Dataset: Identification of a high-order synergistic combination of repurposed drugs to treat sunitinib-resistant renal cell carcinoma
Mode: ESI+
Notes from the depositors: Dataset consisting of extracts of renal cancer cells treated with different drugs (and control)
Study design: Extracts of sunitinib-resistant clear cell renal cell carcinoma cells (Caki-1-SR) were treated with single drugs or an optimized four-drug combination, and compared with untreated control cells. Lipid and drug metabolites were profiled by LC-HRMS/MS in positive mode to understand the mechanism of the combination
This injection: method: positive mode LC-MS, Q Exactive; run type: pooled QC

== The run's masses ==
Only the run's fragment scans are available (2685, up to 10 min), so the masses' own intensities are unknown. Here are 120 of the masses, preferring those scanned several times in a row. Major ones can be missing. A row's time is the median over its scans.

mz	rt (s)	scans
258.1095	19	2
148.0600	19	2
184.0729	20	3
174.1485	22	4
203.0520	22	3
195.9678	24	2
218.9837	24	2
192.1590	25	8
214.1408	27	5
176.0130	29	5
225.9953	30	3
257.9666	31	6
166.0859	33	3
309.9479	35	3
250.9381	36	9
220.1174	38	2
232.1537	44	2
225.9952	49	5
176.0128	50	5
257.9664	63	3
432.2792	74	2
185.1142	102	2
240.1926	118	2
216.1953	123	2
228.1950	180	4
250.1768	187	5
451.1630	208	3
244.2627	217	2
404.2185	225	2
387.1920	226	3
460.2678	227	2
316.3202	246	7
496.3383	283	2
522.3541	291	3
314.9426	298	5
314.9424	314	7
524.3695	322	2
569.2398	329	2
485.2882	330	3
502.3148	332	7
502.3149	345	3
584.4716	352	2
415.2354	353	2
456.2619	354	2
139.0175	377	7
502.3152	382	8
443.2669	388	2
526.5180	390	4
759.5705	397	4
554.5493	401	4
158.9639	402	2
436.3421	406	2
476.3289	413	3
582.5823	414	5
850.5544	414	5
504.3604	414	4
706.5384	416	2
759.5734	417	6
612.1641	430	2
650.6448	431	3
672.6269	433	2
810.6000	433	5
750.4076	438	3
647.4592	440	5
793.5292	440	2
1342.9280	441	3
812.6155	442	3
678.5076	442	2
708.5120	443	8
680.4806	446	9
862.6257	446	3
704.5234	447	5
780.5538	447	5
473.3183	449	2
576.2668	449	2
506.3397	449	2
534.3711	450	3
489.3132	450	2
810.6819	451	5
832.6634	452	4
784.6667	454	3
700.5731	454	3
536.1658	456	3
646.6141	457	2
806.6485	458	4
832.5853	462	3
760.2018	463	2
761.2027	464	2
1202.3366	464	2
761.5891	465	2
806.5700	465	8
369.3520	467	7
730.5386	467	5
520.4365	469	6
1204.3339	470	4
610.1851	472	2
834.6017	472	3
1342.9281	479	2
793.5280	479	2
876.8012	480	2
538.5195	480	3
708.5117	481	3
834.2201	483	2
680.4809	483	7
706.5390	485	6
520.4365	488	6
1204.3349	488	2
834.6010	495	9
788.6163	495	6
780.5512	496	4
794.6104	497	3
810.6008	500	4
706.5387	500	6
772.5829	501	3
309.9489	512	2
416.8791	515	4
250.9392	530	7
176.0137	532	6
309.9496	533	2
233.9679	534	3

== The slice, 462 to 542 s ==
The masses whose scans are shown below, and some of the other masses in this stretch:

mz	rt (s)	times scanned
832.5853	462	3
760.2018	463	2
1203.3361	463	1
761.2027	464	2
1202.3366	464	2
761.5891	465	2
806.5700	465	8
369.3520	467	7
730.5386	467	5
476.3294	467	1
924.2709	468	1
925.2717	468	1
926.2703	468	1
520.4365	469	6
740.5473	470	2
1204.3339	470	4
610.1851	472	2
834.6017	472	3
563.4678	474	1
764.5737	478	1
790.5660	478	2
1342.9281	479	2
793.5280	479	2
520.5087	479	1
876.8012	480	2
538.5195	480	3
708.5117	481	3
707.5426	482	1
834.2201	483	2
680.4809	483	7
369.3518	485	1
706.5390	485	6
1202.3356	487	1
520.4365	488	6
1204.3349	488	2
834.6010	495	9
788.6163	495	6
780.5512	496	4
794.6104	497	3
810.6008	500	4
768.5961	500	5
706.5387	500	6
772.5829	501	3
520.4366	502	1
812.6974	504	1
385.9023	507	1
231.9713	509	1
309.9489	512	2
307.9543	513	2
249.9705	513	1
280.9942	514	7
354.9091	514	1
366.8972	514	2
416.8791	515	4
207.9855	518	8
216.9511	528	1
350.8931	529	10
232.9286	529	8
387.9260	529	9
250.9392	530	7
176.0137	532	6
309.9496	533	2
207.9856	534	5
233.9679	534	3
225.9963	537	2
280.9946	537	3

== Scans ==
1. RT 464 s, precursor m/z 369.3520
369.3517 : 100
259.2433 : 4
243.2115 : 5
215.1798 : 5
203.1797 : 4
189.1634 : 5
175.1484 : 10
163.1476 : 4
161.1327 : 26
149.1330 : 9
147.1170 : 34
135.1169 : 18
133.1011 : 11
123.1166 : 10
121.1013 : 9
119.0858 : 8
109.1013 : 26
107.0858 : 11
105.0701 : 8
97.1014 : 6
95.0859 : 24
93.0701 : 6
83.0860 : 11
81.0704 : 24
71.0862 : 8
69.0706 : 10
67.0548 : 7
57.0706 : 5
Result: Ion formula C27H45+; adduct and structure open. Estimated probability 1.00. Likely class: Steroids and steroid derivatives.
Assigned peaks: 57.0706 = C4H9+; 67.0548 = C5H7+; 69.0706 = C5H9+; 71.0862 = C5H11+; 81.0704 = C6H9+; 83.0860 = C6H11+; 93.0701 = C7H9+; 95.0859 = C7H11+; 97.1014 = C7H13+; 105.0701 = C8H9+; 107.0858 = C8H11+; 109.1013 = C8H13+; 119.0858 = C9H11+; 121.1013 = C9H13+; 123.1166 = C9H15+; 133.1011 = C10H13+; 135.1169 = C10H15+; 147.1170 = C11H15+; 149.1330 = C11H17+; 161.1327 = C12H17+; 163.1476 = C12H19+; 175.1484 = C13H19+; 189.1634 = C14H21+; 203.1797 = C15H23+; 215.1798 = C16H23+; 243.2115 = C18H27+; 259.2433 = C19H31+; 369.3517 = C27H45+ precursor

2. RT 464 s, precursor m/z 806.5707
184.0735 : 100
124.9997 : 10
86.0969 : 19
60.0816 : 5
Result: Lipid: PC 38:6 (C46H80NO8P, [M+H]+).
Assigned peaks: 60.0816 = C3H10N+; 86.0969 = C5H12N+; 124.9997 = C2H6O4P+; 184.0735 = C5H15NO4P+

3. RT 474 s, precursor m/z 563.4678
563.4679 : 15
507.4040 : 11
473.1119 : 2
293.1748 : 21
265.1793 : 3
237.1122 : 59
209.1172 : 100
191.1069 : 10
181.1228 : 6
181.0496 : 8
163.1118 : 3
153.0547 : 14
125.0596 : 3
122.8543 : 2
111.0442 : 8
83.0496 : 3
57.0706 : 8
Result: Ion C35H63O5+, likely [M+H]+ of C35H62O5; structure open. Estimated probability 0.96.
Assigned peaks: 57.0706 = C4H9+; 111.0442 = C6H7O2+; 153.0547 = C8H9O3+; 181.0496 = C9H9O4+; 181.1228 = C11H17O2+; 191.1069 = C12H15O2+; 209.1172 = C12H17O3+; 237.1122 = C13H17O4+; 293.1748 = C17H25O4+; 507.4040 = C31H55O5+; 563.4679 = C35H63O5+ precursor

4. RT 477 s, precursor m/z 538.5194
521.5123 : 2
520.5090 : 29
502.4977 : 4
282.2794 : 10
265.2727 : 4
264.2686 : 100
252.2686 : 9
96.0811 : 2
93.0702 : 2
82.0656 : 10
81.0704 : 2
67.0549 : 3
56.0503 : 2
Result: Level 3: Cer 18:1;O2/16:0 | C34H67NO3 | [M+H]+.
Assigned peaks: 82.0656 = C5H8N+; 252.2686 = C17H34N+; 264.2686 = C18H34N+; 282.2794 = C18H36NO+; 520.5090 = C34H66NO2+

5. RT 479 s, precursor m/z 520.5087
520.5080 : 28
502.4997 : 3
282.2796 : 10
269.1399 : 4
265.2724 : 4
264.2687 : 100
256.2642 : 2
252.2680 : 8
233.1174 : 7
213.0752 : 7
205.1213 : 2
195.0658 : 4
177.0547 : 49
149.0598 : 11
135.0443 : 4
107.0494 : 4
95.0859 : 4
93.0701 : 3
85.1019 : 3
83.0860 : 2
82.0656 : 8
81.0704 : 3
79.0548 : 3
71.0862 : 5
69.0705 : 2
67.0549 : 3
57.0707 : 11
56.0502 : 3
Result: Appears at about the same time as scan 4, and together they fit one molecule, C34H67NO3, as [M+H]+ there and [M+H-H2O]+ here. That would make the ion C34H66NO2+.
Assigned peaks: 57.0707 = C4H9+; 71.0862 = C5H11+; 82.0656 = C5H8N+; 252.2680 = C17H34N+; 264.2687 = C18H34N+; 282.2796 = C18H36NO+; 520.5080 = C34H66NO2+ precursor

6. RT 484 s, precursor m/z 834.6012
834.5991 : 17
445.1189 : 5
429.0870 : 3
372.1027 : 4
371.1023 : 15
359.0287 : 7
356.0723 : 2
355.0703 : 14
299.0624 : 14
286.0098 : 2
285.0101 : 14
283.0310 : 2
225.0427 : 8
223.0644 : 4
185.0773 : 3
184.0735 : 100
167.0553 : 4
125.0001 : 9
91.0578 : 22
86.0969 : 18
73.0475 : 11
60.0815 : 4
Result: phosphatidylcholine; PC 40:6; C48H84NO8P; [M+H]+. Only the total of carbons and double bonds is known.
Assigned peaks: 86.0969 = C5H12N+; 125.0001 = C2H6O4P+; 184.0735 = C5H15NO4P+; 834.5991 = C48H85NO8P+ precursor

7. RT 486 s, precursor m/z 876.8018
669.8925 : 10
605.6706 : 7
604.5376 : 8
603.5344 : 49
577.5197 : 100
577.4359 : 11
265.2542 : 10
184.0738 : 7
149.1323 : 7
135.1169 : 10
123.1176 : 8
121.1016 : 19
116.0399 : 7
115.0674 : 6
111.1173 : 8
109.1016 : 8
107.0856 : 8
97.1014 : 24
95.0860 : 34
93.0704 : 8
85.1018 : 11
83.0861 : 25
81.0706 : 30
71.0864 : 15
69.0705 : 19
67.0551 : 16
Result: triacylglycerol; TG 52:2; C55H102O6; [M+NH4]+.
Assigned peaks: 67.0551 = C5H7+; 69.0705 = C5H9+; 71.0864 = C5H11+; 81.0706 = C6H9+; 83.0861 = C6H11+; 85.1018 = C6H13+; 93.0704 = C7H9+; 95.0860 = C7H11+; 97.1014 = C7H13+; 107.0856 = C8H11+; 109.1016 = C8H13+; 111.1173 = C8H15+; 121.1016 = C9H13+; 123.1176 = C9H15+; 135.1169 = C10H15+; 149.1323 = C11H17+; 265.2542 = C18H33O+; 577.5197 = C37H69O4+; 603.5344 = C39H71O4+

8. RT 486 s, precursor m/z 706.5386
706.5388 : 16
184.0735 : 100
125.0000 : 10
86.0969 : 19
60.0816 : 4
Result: phosphatidylcholine; PC 30:0; C38H76NO8P; [M+H]+.
Assigned peaks: 60.0816 = C3H10N+; 86.0969 = C5H12N+; 125.0000 = C2H6O4P+; 184.0735 = C5H15NO4P+; 706.5388 = C38H77NO8P+ precursor

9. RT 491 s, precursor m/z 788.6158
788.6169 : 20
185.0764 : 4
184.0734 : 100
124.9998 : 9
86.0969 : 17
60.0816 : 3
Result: Level 3: PC 36:1 | C44H86NO8P | [M+H]+.
Assigned peaks: 86.0969 = C5H12N+; 124.9998 = C2H6O4P+; 184.0734 = C5H15NO4P+; 788.6169 = C44H87NO8P+ precursor

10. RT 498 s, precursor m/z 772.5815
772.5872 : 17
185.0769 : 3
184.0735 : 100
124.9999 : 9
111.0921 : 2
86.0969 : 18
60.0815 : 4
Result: Ion formula C43H83NO8P+; adduct and structure open. Estimated probability 0.99. Likely class: Glycerophospholipids.
Assigned peaks: 86.0969 = C5H12N+; 124.9999 = C2H6O4P+; 184.0735 = C5H15NO4P+; 772.5872 = C43H83NO8P+ precursor

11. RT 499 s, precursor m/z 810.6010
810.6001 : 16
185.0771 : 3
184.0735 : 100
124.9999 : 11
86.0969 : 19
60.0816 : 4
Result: Comes out with scan 9, and the two masses fit one molecule, C44H86NO8P, as [M+H]+ there and [M+Na]+ here. Going by this scan only: phosphatidylcholine; PC 38:4; C46H84NO8P; [M+H]+.
Assigned peaks: 60.0816 = C3H10N+; 86.0969 = C5H12N+; 124.9999 = C2H6O4P+; 184.0735 = C5H15NO4P+; 810.6001 = C46H85NO8P+ precursor

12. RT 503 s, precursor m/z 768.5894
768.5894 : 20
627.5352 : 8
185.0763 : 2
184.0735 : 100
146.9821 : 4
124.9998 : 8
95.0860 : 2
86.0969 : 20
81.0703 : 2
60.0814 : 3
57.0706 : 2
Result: Ion formula C44H83NO7P+; adduct and structure open. Estimated probability 0.96. Likely class: Glycerophospholipids.
Assigned peaks: 86.0969 = C5H12N+; 124.9998 = C2H6O4P+; 184.0735 = C5H15NO4P+; 627.5352 = C41H71O4+; 768.5894 = C44H83NO7P+ precursor

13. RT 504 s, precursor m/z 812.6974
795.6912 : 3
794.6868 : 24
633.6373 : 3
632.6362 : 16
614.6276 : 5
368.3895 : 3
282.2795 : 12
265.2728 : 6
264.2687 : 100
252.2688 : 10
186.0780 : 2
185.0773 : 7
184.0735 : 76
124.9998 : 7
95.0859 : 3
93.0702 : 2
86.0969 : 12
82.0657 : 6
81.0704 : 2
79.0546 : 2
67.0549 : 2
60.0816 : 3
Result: Level 3: HexCer 18:1;O2/24:0 | C48H93NO8 | [M+H]+.
Assigned peaks: 82.0657 = C5H8N+; 252.2688 = C17H34N+; 264.2687 = C18H34N+; 282.2795 = C18H36NO+; 614.6276 = C42H80NO+; 632.6362 = C42H82NO2+; 794.6868 = C48H92NO7+

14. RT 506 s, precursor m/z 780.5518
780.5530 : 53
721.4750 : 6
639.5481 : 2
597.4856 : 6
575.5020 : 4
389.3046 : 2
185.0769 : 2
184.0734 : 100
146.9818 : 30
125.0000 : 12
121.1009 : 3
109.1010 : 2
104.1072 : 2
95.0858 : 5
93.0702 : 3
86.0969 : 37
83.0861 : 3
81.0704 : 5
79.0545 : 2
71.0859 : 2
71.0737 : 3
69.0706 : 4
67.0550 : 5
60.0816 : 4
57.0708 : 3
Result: Ion formula C42H80NNaO8P+; adduct and structure open. Estimated probability 0.98. Likely class: Glycerophospholipids. This ion alone may not settle the call.
Assigned peaks: 60.0816 = C3H10N+; 67.0550 = C5H7+; 69.0706 = C5H9+; 81.0704 = C6H9+; 86.0969 = C5H12N+; 95.0858 = C7H11+; 146.9818 = C2H5NaO4P+; 721.4750 = C39H71NaO8P+; 780.5530 = C42H80NNaO8P+ precursor

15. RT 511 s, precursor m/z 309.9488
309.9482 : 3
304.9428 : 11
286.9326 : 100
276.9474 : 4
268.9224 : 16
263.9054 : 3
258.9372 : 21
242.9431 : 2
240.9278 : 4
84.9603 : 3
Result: Likely inorganic or metal-containing ion. Estimated probability 0.80.

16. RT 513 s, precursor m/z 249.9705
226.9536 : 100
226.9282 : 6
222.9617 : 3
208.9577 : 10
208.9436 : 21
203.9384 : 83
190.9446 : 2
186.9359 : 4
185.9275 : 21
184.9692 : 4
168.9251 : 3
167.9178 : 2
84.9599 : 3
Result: Likely inorganic or metal-containing ion. Estimated probability 0.80.

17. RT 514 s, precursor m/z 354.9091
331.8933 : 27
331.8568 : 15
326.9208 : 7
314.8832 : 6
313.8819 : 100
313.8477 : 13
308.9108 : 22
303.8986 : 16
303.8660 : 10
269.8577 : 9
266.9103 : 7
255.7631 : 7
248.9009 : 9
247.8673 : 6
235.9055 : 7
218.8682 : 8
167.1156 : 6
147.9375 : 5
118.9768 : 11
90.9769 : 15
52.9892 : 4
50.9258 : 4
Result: Likely inorganic or metal-containing ion. Estimated probability 0.80.

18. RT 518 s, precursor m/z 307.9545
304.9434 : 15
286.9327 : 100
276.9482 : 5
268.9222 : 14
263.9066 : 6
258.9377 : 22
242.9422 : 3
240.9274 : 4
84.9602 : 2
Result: Likely inorganic or metal-containing ion. Estimated probability 0.80.

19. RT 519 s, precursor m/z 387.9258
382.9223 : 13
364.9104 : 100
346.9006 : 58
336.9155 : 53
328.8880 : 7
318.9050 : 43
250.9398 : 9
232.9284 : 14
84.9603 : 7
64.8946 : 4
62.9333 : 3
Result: Likely inorganic or metal-containing ion. Estimated probability 0.80.

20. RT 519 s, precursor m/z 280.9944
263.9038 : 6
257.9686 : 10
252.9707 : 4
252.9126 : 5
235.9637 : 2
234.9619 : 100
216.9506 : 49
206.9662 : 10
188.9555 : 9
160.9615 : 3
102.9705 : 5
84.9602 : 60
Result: Likely inorganic or metal-containing ion. Estimated probability 0.80.

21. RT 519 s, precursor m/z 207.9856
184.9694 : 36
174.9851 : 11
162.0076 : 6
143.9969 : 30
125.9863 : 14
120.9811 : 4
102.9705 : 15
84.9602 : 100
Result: Likely inorganic or metal-containing ion. Estimated probability 0.80.

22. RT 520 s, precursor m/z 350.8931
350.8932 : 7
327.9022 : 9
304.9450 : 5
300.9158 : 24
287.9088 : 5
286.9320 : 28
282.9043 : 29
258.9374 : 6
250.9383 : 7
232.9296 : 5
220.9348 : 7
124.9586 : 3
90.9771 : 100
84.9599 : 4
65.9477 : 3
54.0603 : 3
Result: Likely inorganic or metal-containing ion. Estimated probability 0.80.

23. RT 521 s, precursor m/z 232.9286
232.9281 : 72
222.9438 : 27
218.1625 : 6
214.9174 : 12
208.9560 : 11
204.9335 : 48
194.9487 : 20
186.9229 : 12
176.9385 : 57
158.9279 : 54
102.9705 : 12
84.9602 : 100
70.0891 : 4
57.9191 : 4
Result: Likely inorganic or metal-containing ion. Estimated probability 0.80.

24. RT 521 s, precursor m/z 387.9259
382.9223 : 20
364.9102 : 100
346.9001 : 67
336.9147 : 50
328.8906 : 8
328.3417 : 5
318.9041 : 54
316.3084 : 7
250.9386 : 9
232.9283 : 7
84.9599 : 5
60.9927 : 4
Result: Likely inorganic or metal-containing ion. Estimated probability 0.80.

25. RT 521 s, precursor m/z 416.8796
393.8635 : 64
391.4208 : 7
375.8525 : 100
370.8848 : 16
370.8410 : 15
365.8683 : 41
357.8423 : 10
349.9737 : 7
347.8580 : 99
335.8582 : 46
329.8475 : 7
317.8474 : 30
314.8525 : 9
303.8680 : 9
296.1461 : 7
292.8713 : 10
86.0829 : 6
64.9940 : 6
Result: Likely inorganic or metal-containing ion. Estimated probability 0.80.

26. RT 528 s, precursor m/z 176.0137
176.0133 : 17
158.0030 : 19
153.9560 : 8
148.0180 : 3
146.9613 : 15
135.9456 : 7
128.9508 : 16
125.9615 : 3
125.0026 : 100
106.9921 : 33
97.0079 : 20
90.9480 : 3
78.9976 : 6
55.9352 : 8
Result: Mass differences fit H2O to 158.0030. Candidate ion formulas, none certain: C4H6N3O3S+ 0.29. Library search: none.

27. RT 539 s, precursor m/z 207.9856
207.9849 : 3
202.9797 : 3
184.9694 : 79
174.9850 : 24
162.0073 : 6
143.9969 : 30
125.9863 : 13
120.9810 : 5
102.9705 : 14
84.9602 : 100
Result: Likely inorganic or metal-containing ion. Estimated probability 0.80.

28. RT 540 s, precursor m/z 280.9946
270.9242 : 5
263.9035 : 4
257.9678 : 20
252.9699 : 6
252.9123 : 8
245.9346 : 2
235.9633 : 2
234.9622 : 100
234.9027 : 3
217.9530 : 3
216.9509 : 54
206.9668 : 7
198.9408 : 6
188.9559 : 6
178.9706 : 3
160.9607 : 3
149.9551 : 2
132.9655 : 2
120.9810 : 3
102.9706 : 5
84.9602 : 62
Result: Likely inorganic or metal-containing ion. Estimated probability 0.80.

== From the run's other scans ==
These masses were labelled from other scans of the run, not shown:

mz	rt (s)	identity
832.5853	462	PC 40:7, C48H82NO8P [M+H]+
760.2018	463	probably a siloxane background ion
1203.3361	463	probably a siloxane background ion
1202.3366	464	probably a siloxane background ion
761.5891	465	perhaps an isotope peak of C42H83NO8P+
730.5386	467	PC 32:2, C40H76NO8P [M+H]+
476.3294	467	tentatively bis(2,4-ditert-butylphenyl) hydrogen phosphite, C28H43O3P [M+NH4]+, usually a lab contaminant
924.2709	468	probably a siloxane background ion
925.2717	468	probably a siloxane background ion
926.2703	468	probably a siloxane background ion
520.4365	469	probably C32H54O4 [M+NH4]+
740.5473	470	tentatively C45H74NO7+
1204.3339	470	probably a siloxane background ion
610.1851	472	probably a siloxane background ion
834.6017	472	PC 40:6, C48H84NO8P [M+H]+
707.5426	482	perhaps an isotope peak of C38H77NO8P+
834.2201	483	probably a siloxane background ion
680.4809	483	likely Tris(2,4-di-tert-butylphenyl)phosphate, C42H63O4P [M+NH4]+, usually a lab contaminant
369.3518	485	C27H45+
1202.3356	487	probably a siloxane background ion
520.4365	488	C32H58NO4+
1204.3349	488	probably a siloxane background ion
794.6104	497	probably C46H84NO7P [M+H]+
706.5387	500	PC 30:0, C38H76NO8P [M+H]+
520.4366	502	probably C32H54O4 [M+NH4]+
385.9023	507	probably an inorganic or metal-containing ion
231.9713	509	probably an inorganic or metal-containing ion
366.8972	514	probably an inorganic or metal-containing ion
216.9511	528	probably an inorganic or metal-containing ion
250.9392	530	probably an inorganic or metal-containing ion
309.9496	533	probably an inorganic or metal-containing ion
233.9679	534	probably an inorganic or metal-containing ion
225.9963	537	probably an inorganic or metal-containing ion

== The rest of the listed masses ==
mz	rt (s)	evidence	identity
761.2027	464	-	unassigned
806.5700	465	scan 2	PC 38:6, C46H80NO8P [M+H]+
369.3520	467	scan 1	C27H45+
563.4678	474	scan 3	probably C35H62O5 [M+H]+
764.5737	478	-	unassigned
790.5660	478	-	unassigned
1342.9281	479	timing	probably [2M+NH4]+ of the molecule that gives 680.4809 (likely Tris(2,4-di-tert-butylphenyl)phosphate), usually a lab contaminant
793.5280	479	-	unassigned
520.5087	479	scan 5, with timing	probably [M+H-H2O]+ of the molecule that gives 538.5195 (Cer 18:1;O2/16:0)
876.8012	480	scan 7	TG 52:2, C55H102O6 [M+NH4]+
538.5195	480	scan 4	Cer 18:1;O2/16:0, C34H67NO3 [M+H]+
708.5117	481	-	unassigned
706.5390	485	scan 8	PC 30:0, C38H76NO8P [M+H]+
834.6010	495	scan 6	PC 40:6, C48H84NO8P [M+H]+
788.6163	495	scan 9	PC 36:1, C44H86NO8P [M+H]+
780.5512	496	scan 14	probably C42H80NNaO8P+
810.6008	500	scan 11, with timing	PC 38:4, C46H84NO8P [M+H]+, though it may just be [M+Na]+ of the molecule that gives 788.6163 (PC 36:1)
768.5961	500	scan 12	C44H83NO7P+
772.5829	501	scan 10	C43H83NO8P+
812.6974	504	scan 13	HexCer 18:1;O2/24:0, C48H93NO8 [M+H]+
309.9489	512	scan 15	probably an inorganic or metal-containing ion
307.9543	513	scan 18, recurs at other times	probably an inorganic or metal-containing ion (perhaps background, or a peak's tail)
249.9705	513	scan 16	probably an inorganic or metal-containing ion
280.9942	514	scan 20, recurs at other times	probably an inorganic or metal-containing ion (perhaps background, or a peak's tail)
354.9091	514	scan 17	probably an inorganic or metal-containing ion
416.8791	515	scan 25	probably an inorganic or metal-containing ion
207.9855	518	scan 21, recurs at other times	probably an inorganic or metal-containing ion (perhaps background, or a peak's tail)
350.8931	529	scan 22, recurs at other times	probably an inorganic or metal-containing ion (perhaps background, or a peak's tail)
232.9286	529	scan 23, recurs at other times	probably an inorganic or metal-containing ion (perhaps background, or a peak's tail)
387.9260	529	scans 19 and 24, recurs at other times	probably an inorganic or metal-containing ion (perhaps background, or a peak's tail)
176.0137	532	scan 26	unassigned
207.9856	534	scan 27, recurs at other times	probably an inorganic or metal-containing ion (perhaps background, or a peak's tail)
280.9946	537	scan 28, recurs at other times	probably an inorganic or metal-containing ion (perhaps background, or a peak's tail)

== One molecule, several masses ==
- At 480 s, 2 masses probably come from one molecule, Cer 18:1;O2/16:0 (C34H67NO3): 538.5195 [M+H]+ and 520.5087 [M+H-H2O]+.
- At 483 s, 2 masses probably come from one molecule, likely Tris(2,4-di-tert-butylphenyl)phosphate (C42H63O4P), usually a lab contaminant: 680.4809 [M+NH4]+ and 1342.9281 [2M+NH4]+.